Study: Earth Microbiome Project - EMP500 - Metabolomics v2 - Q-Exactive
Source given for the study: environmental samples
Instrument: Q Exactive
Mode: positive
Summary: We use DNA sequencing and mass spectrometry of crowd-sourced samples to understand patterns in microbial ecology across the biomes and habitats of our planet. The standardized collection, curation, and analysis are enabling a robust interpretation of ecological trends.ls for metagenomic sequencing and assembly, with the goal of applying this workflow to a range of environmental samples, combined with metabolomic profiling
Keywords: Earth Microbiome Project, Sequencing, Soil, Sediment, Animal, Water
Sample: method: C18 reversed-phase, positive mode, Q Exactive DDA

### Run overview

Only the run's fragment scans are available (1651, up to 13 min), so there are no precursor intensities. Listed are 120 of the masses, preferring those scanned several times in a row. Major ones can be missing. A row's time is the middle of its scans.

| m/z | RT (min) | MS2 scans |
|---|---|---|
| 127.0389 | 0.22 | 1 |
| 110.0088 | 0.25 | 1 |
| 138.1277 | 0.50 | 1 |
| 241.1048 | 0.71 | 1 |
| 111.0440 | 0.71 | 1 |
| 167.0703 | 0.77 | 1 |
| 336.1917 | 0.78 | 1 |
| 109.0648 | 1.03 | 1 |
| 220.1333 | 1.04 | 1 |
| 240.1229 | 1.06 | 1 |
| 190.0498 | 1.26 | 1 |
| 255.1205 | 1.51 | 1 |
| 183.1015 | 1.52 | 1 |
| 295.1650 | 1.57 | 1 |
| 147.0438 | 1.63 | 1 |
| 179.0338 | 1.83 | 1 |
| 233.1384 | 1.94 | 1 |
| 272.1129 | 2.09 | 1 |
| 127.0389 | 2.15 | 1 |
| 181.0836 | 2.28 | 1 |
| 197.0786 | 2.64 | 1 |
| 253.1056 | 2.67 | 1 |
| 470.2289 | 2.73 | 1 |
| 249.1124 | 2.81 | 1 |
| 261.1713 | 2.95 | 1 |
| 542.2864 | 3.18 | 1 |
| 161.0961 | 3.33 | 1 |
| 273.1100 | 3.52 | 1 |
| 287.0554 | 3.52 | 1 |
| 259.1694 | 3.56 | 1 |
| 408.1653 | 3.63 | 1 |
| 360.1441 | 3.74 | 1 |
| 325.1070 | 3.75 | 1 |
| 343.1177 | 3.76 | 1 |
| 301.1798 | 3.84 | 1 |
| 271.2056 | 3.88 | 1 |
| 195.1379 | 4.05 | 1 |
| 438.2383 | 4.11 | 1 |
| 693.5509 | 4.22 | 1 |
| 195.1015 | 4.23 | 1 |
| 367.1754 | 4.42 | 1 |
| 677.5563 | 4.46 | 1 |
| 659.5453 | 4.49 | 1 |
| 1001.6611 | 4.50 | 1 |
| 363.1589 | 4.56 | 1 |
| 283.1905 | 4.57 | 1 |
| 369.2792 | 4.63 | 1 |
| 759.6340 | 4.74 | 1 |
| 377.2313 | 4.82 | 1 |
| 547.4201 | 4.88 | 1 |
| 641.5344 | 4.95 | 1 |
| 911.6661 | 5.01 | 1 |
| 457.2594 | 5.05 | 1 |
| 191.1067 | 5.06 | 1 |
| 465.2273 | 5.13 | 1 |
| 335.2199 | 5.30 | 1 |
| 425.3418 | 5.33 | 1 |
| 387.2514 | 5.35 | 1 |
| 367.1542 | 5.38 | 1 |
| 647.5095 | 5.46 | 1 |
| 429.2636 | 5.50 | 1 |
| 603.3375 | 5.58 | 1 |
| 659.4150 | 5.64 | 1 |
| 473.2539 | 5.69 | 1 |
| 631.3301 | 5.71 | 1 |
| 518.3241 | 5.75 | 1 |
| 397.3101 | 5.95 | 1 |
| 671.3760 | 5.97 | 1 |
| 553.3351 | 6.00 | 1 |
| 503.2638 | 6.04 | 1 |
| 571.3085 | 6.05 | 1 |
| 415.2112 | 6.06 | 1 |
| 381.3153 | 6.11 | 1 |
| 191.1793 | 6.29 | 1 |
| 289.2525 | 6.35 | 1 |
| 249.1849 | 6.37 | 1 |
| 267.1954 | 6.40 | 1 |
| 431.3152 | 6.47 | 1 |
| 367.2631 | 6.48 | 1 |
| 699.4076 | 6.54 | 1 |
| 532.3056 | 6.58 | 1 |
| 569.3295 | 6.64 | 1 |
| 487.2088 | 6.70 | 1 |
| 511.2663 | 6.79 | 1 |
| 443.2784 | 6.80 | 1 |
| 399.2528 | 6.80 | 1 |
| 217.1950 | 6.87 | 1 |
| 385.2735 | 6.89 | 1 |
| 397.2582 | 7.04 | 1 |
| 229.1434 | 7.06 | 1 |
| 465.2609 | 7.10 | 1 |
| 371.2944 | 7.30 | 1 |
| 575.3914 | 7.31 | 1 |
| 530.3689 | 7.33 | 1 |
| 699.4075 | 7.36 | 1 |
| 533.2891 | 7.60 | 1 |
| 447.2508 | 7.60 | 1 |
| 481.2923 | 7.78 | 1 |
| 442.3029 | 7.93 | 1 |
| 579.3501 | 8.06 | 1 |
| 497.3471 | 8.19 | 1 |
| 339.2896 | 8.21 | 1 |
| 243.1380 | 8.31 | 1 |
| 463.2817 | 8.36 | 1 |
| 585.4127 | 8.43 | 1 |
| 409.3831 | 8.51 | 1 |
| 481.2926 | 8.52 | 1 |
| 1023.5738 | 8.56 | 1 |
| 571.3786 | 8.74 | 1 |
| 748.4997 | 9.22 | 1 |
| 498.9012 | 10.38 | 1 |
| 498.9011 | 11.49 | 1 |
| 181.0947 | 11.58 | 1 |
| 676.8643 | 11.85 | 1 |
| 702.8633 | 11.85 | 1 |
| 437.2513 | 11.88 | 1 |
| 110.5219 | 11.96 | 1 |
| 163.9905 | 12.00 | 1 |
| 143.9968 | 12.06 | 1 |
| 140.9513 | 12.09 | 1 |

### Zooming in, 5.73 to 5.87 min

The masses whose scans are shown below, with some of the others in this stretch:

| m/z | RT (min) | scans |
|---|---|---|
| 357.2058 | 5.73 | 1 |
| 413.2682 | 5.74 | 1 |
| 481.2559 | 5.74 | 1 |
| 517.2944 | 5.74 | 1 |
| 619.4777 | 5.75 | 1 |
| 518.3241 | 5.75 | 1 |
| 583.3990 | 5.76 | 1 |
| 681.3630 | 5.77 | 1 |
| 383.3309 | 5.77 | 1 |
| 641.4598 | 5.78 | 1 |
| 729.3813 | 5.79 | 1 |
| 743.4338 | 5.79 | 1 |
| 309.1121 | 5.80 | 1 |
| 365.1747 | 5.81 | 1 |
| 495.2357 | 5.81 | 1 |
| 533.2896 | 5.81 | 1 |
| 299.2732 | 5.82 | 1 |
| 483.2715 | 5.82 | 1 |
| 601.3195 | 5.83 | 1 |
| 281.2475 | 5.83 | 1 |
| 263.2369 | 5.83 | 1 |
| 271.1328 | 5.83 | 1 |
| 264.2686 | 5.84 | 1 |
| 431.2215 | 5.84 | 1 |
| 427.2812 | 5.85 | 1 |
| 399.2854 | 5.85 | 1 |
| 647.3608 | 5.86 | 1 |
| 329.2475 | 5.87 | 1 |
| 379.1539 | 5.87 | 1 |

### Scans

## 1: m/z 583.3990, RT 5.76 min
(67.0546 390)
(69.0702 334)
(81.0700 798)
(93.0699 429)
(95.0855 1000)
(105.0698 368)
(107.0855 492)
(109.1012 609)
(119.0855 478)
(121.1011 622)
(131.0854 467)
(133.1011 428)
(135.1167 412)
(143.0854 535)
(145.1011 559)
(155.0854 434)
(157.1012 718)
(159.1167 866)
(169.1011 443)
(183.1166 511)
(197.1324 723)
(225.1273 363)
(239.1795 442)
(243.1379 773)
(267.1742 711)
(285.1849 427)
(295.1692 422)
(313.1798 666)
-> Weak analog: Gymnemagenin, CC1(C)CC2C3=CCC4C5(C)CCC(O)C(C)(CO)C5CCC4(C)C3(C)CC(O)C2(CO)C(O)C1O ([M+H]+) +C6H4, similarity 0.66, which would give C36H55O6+. Ranked ion formulas (unconfirmed): C36H55O6+ 0.90. Under C36H55O6+: assigned product ions: 313.1798 C20H25O3+, 295.1692 C20H23O2+, 285.1849 C19H25O2+, 267.1742 C19H23O+, 243.1379 C16H19O2+, 239.1795 C18H23+, 225.1273 C16H17O+, 197.1324 C15H17+, 183.1166 C14H15+, 169.1011 C13H13+, 157.1012 C12H13+, 155.0854 C12H11+, 143.0854 C11H11+, 131.0854 C10H11+, 119.0855 C9H11+, 109.1012 C8H13+, 107.0855 C8H11+, 105.0698 C8H9+, 95.0855 C7H11+, 93.0699 C7H9+, 81.0700 C6H9+, 69.0702 C5H9+, 67.0546 C5H7+.

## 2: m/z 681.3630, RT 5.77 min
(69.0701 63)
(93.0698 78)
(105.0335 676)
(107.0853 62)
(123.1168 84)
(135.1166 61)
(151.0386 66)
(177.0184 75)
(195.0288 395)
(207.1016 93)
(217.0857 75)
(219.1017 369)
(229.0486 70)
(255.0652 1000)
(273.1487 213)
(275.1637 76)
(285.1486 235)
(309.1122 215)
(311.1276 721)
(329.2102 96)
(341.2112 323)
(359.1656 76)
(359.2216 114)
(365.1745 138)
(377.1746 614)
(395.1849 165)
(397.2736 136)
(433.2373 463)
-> Tentative composition C39H53O10+.
Peak formulas, by exact mass: 69.0701: C5H9+; 93.0698: C7H9+; 105.0335: C7H5O+; 107.0853: C8H11+; 123.1168: C9H15+; 151.0386: C8H7O3+; 177.0184: C9H5O4+; 195.0288: C9H7O5+; 207.1016: C12H15O3+; 217.0857: C13H13O3+; 219.1017: C13H15O3+; 229.0486: C13H9O4+; 255.0652: C15H11O4+; 273.1487: C17H21O3+; 275.1637: C17H23O3+; 285.1486: C18H21O3+; 309.1122: C19H17O4+; 311.1276: C19H19O4+; 329.2102: C21H29O3+; 341.2112: C22H29O3+; 359.2216: C22H31O4+; 365.1745: C23H25O4+; 377.1746: C24H25O4+; 395.1849: C24H27O5+; 397.2736: C26H37O3+; 433.2373: C28H33O4+

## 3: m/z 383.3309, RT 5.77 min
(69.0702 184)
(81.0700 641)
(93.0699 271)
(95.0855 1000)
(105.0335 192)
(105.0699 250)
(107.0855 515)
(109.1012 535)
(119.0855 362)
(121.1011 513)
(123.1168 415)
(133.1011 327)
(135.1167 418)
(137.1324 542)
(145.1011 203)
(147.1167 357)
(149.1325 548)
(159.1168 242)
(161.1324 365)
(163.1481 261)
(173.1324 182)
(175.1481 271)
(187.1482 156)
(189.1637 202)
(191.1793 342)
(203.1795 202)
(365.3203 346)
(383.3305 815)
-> The ion is C27H43O+.
Peak formulas, by exact mass: 69.0702: C5H9+; 81.0700: C6H9+; 93.0699: C7H9+; 95.0855: C7H11+; 105.0335: C7H5O+; 105.0699: C8H9+; 107.0855: C8H11+; 109.1012: C8H13+; 119.0855: C9H11+; 123.1168: C9H15+; 137.1324: C10H17+; 147.1167: C11H15+; 149.1325: C11H17+; 161.1324: C12H17+; 163.1481: C12H19+; 173.1324: C13H17+; 175.1481: C13H19+; 187.1482: C14H19+; 189.1637: C14H21+; 191.1793: C14H23+; 203.1795: C15H23+; 365.3203: C27H41+ loss of H2O; 383.3305: precursor

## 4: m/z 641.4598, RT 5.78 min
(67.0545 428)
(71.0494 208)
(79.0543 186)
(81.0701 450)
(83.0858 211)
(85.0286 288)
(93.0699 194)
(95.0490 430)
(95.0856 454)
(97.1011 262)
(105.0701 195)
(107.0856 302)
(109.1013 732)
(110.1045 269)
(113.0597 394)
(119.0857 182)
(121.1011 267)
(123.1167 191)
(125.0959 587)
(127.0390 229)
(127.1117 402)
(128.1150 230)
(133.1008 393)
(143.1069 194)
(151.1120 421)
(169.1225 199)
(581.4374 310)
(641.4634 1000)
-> Ranked ion formulas (unconfirmed): C34H66NaO9+ 0.27. Precursor loses C2H4O2 to 581.4374. By mass alone: 169.1225 C10H17O2+, 151.1120 C10H15O+, 143.1069 C8H15O2+, 127.1117 C8H15O+, 127.0390 C6H7O3+, 125.0959 C8H13O+, 123.1167 C9H15+, 119.0857 C9H11+, 113.0597 C6H9O2+, 109.1013 C8H13+, 107.0856 C8H11+, 105.0701 C8H9+, 97.1011 C7H13+, 95.0856 C7H11+, 95.0490 C6H7O+, 93.0699 C7H9+, 85.0286 C4H5O2+, 83.0858 C6H11+, 81.0701 C6H9+, 79.0543 C6H7+, 71.0494 C4H7O+, 67.0545 C5H7+.

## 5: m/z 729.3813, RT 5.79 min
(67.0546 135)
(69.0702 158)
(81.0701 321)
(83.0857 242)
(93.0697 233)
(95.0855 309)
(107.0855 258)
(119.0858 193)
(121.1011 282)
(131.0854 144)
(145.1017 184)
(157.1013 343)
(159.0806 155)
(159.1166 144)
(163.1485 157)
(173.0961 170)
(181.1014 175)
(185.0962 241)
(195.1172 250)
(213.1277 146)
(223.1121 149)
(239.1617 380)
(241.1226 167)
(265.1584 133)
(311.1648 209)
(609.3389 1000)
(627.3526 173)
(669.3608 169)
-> Ranked ion formulas (unconfirmed): C38H58NaO12+ 0.26. Precursor loses C2H4O2 to 669.3608. By mass alone: 163.1485 C12H19+, 157.1013 C12H13+, 131.0854 C10H11+, 119.0858 C9H11+, 107.0855 C8H11+, 95.0855 C7H11+, 93.0697 C7H9+, 83.0857 C6H11+, 81.0701 C6H9+, 69.0702 C5H9+, 67.0546 C5H7+.

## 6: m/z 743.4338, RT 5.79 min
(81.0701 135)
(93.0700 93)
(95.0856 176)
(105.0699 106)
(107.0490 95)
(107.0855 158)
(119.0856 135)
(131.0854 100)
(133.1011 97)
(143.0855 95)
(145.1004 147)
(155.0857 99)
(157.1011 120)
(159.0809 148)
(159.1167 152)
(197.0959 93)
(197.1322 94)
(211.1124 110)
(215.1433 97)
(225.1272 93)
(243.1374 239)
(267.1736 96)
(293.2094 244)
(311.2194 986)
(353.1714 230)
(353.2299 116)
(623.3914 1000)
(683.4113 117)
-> Tentative composition C40H64NaO11+.
Peak formulas, by exact mass: 81.0701: C6H9+; 93.0700: C7H9+; 95.0856: C7H11+; 105.0699: C8H9+; 107.0490: C7H7O+; 107.0855: C8H11+; 119.0856: C9H11+; 131.0854: C10H11+; 143.0855: C11H11+; 155.0857: C12H11+; 157.1011: C12H13+; 159.0809: C11H11O+; 197.0959: C14H13O+; 197.1322: C15H17+; 211.1124: C15H15O+; 215.1433: C15H19O+; 225.1272: C16H17O+; 243.1374: C16H19O2+; 267.1736: C19H23O+; 293.2094: C16H30NaO3+; 311.2194: C16H32NaO4+; 353.1714: C20H26NaO4+; 353.2299: C18H34NaO5+; 623.3914: C36H56NaO7+; 683.4113: C38H60NaO9+ loss of C2H4O2

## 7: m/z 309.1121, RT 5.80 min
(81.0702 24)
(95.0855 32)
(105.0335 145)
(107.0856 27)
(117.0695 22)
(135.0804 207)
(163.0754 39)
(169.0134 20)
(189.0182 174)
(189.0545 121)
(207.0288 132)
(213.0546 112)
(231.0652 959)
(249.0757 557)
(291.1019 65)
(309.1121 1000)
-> C19H17O4+; most likely C19H16O4 as [M+H]+. No structure assigned.
Peak formulas, by exact mass: 105.0335: C7H5O+; 135.0804: C9H11O+; 163.0754: C10H11O2+; 189.0545: C11H9O3+; 213.0546: C13H9O3+ loss of C6H8O; 231.0652: C13H11O4+ loss of C6H6; 291.1019: C19H15O3+ loss of H2O; 309.1121: precursor

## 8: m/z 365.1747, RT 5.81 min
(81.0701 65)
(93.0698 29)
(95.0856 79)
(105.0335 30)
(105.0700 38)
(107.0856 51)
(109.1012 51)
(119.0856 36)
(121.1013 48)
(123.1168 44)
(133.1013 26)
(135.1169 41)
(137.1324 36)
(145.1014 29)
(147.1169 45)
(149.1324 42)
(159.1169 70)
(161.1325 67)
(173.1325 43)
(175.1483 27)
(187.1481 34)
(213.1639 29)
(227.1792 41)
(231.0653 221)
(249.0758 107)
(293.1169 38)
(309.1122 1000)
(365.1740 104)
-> Tentative composition C23H25O4+.
Peak formulas, by exact mass: 81.0701: C6H9+; 95.0856: C7H11+; 107.0856: C8H11+; 109.1012: C8H13+; 123.1168: C9H15+; 147.1169: C11H15+; 149.1324: C11H17+; 161.1325: C12H17+; 173.1325: C13H17+; 231.0653: C13H11O4+; 309.1122: C19H17O4+ loss of C4H8; 365.1740: precursor

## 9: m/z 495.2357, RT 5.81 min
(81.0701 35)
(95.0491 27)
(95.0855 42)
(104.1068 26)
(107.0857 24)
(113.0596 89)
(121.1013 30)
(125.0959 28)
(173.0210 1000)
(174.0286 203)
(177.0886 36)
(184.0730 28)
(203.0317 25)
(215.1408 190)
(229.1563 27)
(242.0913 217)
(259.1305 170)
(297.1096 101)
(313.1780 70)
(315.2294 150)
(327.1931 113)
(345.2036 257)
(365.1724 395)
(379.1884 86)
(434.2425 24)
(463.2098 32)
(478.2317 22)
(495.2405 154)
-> C27H36NaO7+; most likely C27H36O7 as [M+Na]+. No structure assigned. Class: Prenol lipids.
Peak formulas, by exact mass: 95.0855: C7H11+; 113.0596: C6H9O2+; 173.0210: C8H6NaO3+; 174.0286: C8H7NaO3+•; 215.1408: C13H20NaO+; 242.0913: C13H15NaO3+•; 259.1305: C14H20NaO3+; 297.1096: C16H18NaO4+; 313.1780: C18H26NaO3+; 315.2294: C19H32NaO2+; 327.1931: C19H28NaO3+; 345.2036: C19H30NaO4+; 365.1724: C21H26NaO4+; 379.1884: C22H28NaO4+; 495.2405: precursor

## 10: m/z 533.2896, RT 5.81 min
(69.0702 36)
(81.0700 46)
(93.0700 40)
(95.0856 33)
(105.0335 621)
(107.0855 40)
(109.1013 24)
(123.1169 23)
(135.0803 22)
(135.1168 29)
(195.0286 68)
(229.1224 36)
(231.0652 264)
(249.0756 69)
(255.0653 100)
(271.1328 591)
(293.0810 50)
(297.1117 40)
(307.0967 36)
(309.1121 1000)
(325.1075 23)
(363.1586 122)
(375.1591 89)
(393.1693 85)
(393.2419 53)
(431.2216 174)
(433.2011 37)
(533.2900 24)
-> The ion is C33H41O6+.
Peak formulas, by exact mass: 81.0700: C6H9+; 105.0335: C7H5O+; 107.0855: C8H11+; 195.0286: C9H7O5+; 231.0652: C13H11O4+; 249.0756: C13H13O5+; 255.0653: C15H11O4+; 271.1328: C17H19O3+; 293.0810: C18H13O4+; 297.1117: C18H17O4+; 309.1121: C19H17O4+; 363.1586: C23H23O4+; 375.1591: C24H23O4+; 393.1693: C24H25O5+; 393.2419: C26H33O3+; 431.2216: C28H31O4+; 533.2900: precursor

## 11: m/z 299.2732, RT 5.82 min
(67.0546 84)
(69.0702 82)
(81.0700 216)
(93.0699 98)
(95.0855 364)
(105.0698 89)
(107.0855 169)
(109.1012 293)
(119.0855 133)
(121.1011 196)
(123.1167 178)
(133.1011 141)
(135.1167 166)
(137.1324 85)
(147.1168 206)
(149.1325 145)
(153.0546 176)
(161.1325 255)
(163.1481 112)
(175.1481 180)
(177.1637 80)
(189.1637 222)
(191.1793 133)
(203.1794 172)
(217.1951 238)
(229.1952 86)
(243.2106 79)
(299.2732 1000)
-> The ion is C22H35+.
Peak formulas, by exact mass: 67.0546: C5H7+; 69.0702: C5H9+; 81.0700: C6H9+; 93.0699: C7H9+; 95.0855: C7H11+; 105.0698: C8H9+; 107.0855: C8H11+; 109.1012: C8H13+; 119.0855: C9H11+; 123.1167: C9H15+; 137.1324: C10H17+; 147.1168: C11H15+; 149.1325: C11H17+; 161.1325: C12H17+; 163.1481: C12H19+; 175.1481: C13H19+; 177.1637: C13H21+; 189.1637: C14H21+; 191.1793: C14H23+; 203.1794: C15H23+ loss of C7H12; 217.1951: C16H25+ loss of C6H10; 229.1952: C17H25+ loss of C5H10; 243.2106: C18H27+ loss of C4H8; 299.2732: precursor

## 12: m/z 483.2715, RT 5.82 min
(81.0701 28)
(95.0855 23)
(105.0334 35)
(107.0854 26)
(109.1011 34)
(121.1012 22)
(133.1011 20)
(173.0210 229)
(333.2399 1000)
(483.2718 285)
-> The ion is C22H44O9P+. A better scan would help confirm this.

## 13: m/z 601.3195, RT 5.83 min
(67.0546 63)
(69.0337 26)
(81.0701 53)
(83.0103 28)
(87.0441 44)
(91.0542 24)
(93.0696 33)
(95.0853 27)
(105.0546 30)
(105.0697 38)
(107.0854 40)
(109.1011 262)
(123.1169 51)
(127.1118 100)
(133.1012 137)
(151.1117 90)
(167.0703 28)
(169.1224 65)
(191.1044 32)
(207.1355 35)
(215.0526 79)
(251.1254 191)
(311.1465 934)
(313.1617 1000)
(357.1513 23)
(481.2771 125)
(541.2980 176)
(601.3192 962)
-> Tentative composition C28H50NaO12+.
Peak formulas, by exact mass: 67.0546: C5H7+; 81.0701: C6H9+; 87.0441: C4H7O2+; 107.0854: C8H11+; 109.1011: C8H13+; 123.1169: C9H15+; 127.1118: C8H15O+; 151.1117: C10H15O+; 169.1224: C10H17O2+; 215.0526: C7H12NaO6+; 251.1254: C12H20NaO4+; 311.1465: C14H24NaO6+; 313.1617: C14H26NaO6+; 481.2771: C24H42NaO8+; 541.2980: C26H46NaO10+ loss of C2H4O2; 601.3192: precursor

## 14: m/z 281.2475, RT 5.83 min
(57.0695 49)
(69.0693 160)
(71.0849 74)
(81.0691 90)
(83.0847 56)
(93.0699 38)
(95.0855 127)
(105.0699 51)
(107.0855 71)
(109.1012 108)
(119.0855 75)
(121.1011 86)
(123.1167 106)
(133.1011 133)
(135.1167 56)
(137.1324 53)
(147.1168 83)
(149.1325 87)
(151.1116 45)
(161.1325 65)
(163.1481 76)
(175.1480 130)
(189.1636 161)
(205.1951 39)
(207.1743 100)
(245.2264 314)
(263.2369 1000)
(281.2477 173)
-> C18H33O2+; most likely C18H32O2 as [M+H]+. No structure assigned.
Peak formulas, by exact mass: 57.0695: C4H9+; 69.0693: C5H9+; 71.0849: C5H11+; 81.0691: C6H9+; 83.0847: C6H11+; 95.0855: C7H11+; 105.0699: C8H9+; 107.0855: C8H11+; 109.1012: C8H13+; 119.0855: C9H11+; 123.1167: C9H15+; 137.1324: C10H17+; 147.1168: C11H15+; 149.1325: C11H17+; 151.1116: C10H15O+; 163.1481: C12H19+; 207.1743: C14H23O+ loss of C4H10O; 245.2264: C18H29+ loss of 2 H2O; 263.2369: C18H31O+ loss of H2O; 281.2477: precursor
Possible structures (probability): CC(C)CCCC(C)C1CCC2C(=O)C(O)CCC21C as [M+H]+ 7%; CCCCC=CCC1C(O)CC(O)C1CCC(O)CCC as [M+H-H2O]+ 4%; CC(C)CCCC(C)C1CCC23OC2C(O)CCC13C as [M+H]+ 4%; something else 85%

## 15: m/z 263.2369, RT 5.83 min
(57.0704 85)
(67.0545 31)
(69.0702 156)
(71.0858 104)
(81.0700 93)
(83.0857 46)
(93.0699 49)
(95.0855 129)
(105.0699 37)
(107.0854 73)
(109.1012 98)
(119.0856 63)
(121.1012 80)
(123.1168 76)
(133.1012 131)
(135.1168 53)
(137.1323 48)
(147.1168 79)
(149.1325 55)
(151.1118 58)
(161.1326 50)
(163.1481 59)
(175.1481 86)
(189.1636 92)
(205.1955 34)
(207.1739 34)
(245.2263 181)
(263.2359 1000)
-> Comes out with scan 14, and the two masses fit one molecule, C18H32O2, as [M+H]+ there and [M+H-H2O]+ here. So this ion is probably C18H31O+.
Peak formulas, by exact mass: 57.0704: C4H9+; 67.0545: C5H7+; 69.0702: C5H9+; 71.0858: C5H11+; 81.0700: C6H9+; 83.0857: C6H11+; 93.0699: C7H9+; 95.0855: C7H11+; 105.0699: C8H9+; 107.0854: C8H11+; 109.1012: C8H13+; 119.0856: C9H11+; 123.1168: C9H15+; 137.1323: C10H17+; 147.1168: C11H15+; 149.1325: C11H17+; 151.1118: C10H15O+; 161.1326: C12H17+; 163.1481: C12H19+; 175.1481: C13H19+ loss of C5H12O; 189.1636: C14H21+ loss of C4H10O; 205.1955: C15H25+ loss of C3H6O; 207.1739: C14H23O+ loss of C4H8; 245.2263: C18H29+ loss of H2O; 263.2359: precursor

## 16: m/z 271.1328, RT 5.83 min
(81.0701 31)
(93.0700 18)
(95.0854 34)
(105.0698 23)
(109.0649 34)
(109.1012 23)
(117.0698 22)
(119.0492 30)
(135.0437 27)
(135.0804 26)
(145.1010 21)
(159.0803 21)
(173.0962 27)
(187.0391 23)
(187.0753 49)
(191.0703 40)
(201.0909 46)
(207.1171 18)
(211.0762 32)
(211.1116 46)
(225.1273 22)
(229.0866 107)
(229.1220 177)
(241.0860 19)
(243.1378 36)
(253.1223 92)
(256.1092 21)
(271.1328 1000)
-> The ion is C17H19O3+.
Peak formulas, by exact mass: 81.0701: C6H9+; 93.0700: C7H9+; 95.0854: C7H11+; 105.0698: C8H9+; 109.0649: C7H9O+; 109.1012: C8H13+; 117.0698: C9H9+; 119.0492: C8H7O+; 135.0437: C8H7O2+; 135.0804: C9H11O+; 159.0803: C11H11O+; 173.0962: C12H13O+ loss of C5H6O2; 187.0391: C11H7O3+ loss of C6H12; 187.0753: C12H11O2+ loss of C5H8O; 191.0703: C11H11O3+ loss of C6H8; 201.0909: C13H13O2+ loss of C4H6O; 207.1171: C16H15+ loss of CH2O2 + H2O; 211.0762: C14H11O2+ loss of C3H8O; 211.1116: C15H15O+ loss of C2H4O2; 225.1273: C16H17O+ loss of CH2O2; 229.0866: C14H13O3+ loss of C3H6; 229.1220: C15H17O2+ loss of C2H2O; 241.0860: C15H13O3+ loss of C2H6; 243.1378: C16H19O2+ loss of CO; 253.1223: C17H17O2+ loss of H2O; 256.1092: C16H16O3+•; 271.1328: precursor

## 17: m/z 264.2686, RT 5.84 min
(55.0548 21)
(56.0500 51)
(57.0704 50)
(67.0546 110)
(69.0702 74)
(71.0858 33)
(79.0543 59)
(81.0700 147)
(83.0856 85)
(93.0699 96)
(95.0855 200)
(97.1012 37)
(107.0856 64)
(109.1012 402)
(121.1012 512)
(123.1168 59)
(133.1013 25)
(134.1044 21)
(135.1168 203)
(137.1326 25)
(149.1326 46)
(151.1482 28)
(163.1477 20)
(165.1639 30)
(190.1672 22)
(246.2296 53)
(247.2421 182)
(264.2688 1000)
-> Tentatively the lipid FA 18:1 amide (C18H35NO, [M+H-H2O]+).
Peak formulas, by exact mass: 55.0548: C4H7+; 56.0500: C3H6N+; 57.0704: C4H9+; 67.0546: C5H7+; 69.0702: C5H9+; 71.0858: C5H11+; 79.0543: C6H7+; 81.0700: C6H9+; 83.0856: C6H11+; 93.0699: C7H9+; 95.0855: C7H11+; 97.1012: C7H13+; 107.0856: C8H11+; 109.1012: C8H13+; 123.1168: C9H15+; 137.1326: C10H17+; 149.1326: C11H17+; 151.1482: C11H19+; 165.1639: C12H21+ loss of C6H13N; 247.2421: C18H31+ loss of NH3; 264.2688: precursor

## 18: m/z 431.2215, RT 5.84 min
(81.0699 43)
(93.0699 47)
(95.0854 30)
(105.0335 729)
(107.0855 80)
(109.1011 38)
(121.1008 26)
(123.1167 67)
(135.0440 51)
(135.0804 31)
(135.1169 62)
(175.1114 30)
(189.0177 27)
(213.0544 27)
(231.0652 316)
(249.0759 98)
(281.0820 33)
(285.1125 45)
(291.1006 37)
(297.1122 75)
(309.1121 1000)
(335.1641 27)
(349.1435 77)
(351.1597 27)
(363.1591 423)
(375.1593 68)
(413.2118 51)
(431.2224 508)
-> The ion is C28H31O4+. Class: Benzene and substituted derivatives.
Peak formulas, by exact mass: 81.0699: C6H9+; 93.0699: C7H9+; 105.0335: C7H5O+; 107.0855: C8H11+; 123.1167: C9H15+; 135.0440: C8H7O2+; 231.0652: C13H11O4+; 285.1125: C17H17O4+; 297.1122: C18H17O4+; 309.1121: C19H17O4+; 349.1435: C22H21O4+ loss of C6H10; 363.1591: C23H23O4+ loss of C5H8; 375.1593: C24H23O4+ loss of C4H8; 413.2118: C28H29O3+ loss of H2O; 431.2224: precursor

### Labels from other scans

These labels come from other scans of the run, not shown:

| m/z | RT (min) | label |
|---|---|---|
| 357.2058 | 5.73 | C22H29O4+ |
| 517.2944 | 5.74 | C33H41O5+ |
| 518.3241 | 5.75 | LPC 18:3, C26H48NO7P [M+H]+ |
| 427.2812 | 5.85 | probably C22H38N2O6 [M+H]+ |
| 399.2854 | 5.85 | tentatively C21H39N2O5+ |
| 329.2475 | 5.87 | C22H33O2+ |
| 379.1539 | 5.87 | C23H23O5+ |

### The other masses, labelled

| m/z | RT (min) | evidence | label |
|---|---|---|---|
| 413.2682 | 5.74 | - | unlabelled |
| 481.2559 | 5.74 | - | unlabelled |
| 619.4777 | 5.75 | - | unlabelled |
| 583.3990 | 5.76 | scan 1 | unlabelled |
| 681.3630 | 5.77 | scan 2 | tentatively C39H53O10+ |
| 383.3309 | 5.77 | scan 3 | C27H43O+ |
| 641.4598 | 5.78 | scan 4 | unlabelled |
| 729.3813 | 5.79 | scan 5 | unlabelled |
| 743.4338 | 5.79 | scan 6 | tentatively C40H64NaO11+ |
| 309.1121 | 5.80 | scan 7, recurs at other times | probably C19H16O4 [M+H]+ (perhaps background, or a peak's tail) |
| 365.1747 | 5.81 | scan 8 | tentatively C23H25O4+ |
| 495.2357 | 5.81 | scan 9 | probably C27H36O7 [M+Na]+ |
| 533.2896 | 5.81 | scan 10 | C33H41O6+ |
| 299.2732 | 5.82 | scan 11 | C22H35+ |
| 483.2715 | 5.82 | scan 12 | probably C22H44O9P+ |
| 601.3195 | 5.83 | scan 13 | tentatively C28H50NaO12+ |
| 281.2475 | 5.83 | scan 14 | probably C18H32O2 [M+H]+ |
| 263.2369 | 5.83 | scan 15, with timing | probably [M+H-H2O]+ of the molecule that gives 281.2475 (C18H32O2) |
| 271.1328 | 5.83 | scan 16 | C17H19O3+ |
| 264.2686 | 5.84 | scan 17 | tentatively FA 18:1 amide, C18H35NO [M+H-H2O]+, usually a lab contaminant |
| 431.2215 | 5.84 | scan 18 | C28H31O4+ |
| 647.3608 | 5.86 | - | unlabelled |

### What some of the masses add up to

- At 5.83 min, 2 masses probably come from one molecule, C18H32O2: 281.2475 [M+H]+ and 263.2369 [M+H-H2O]+.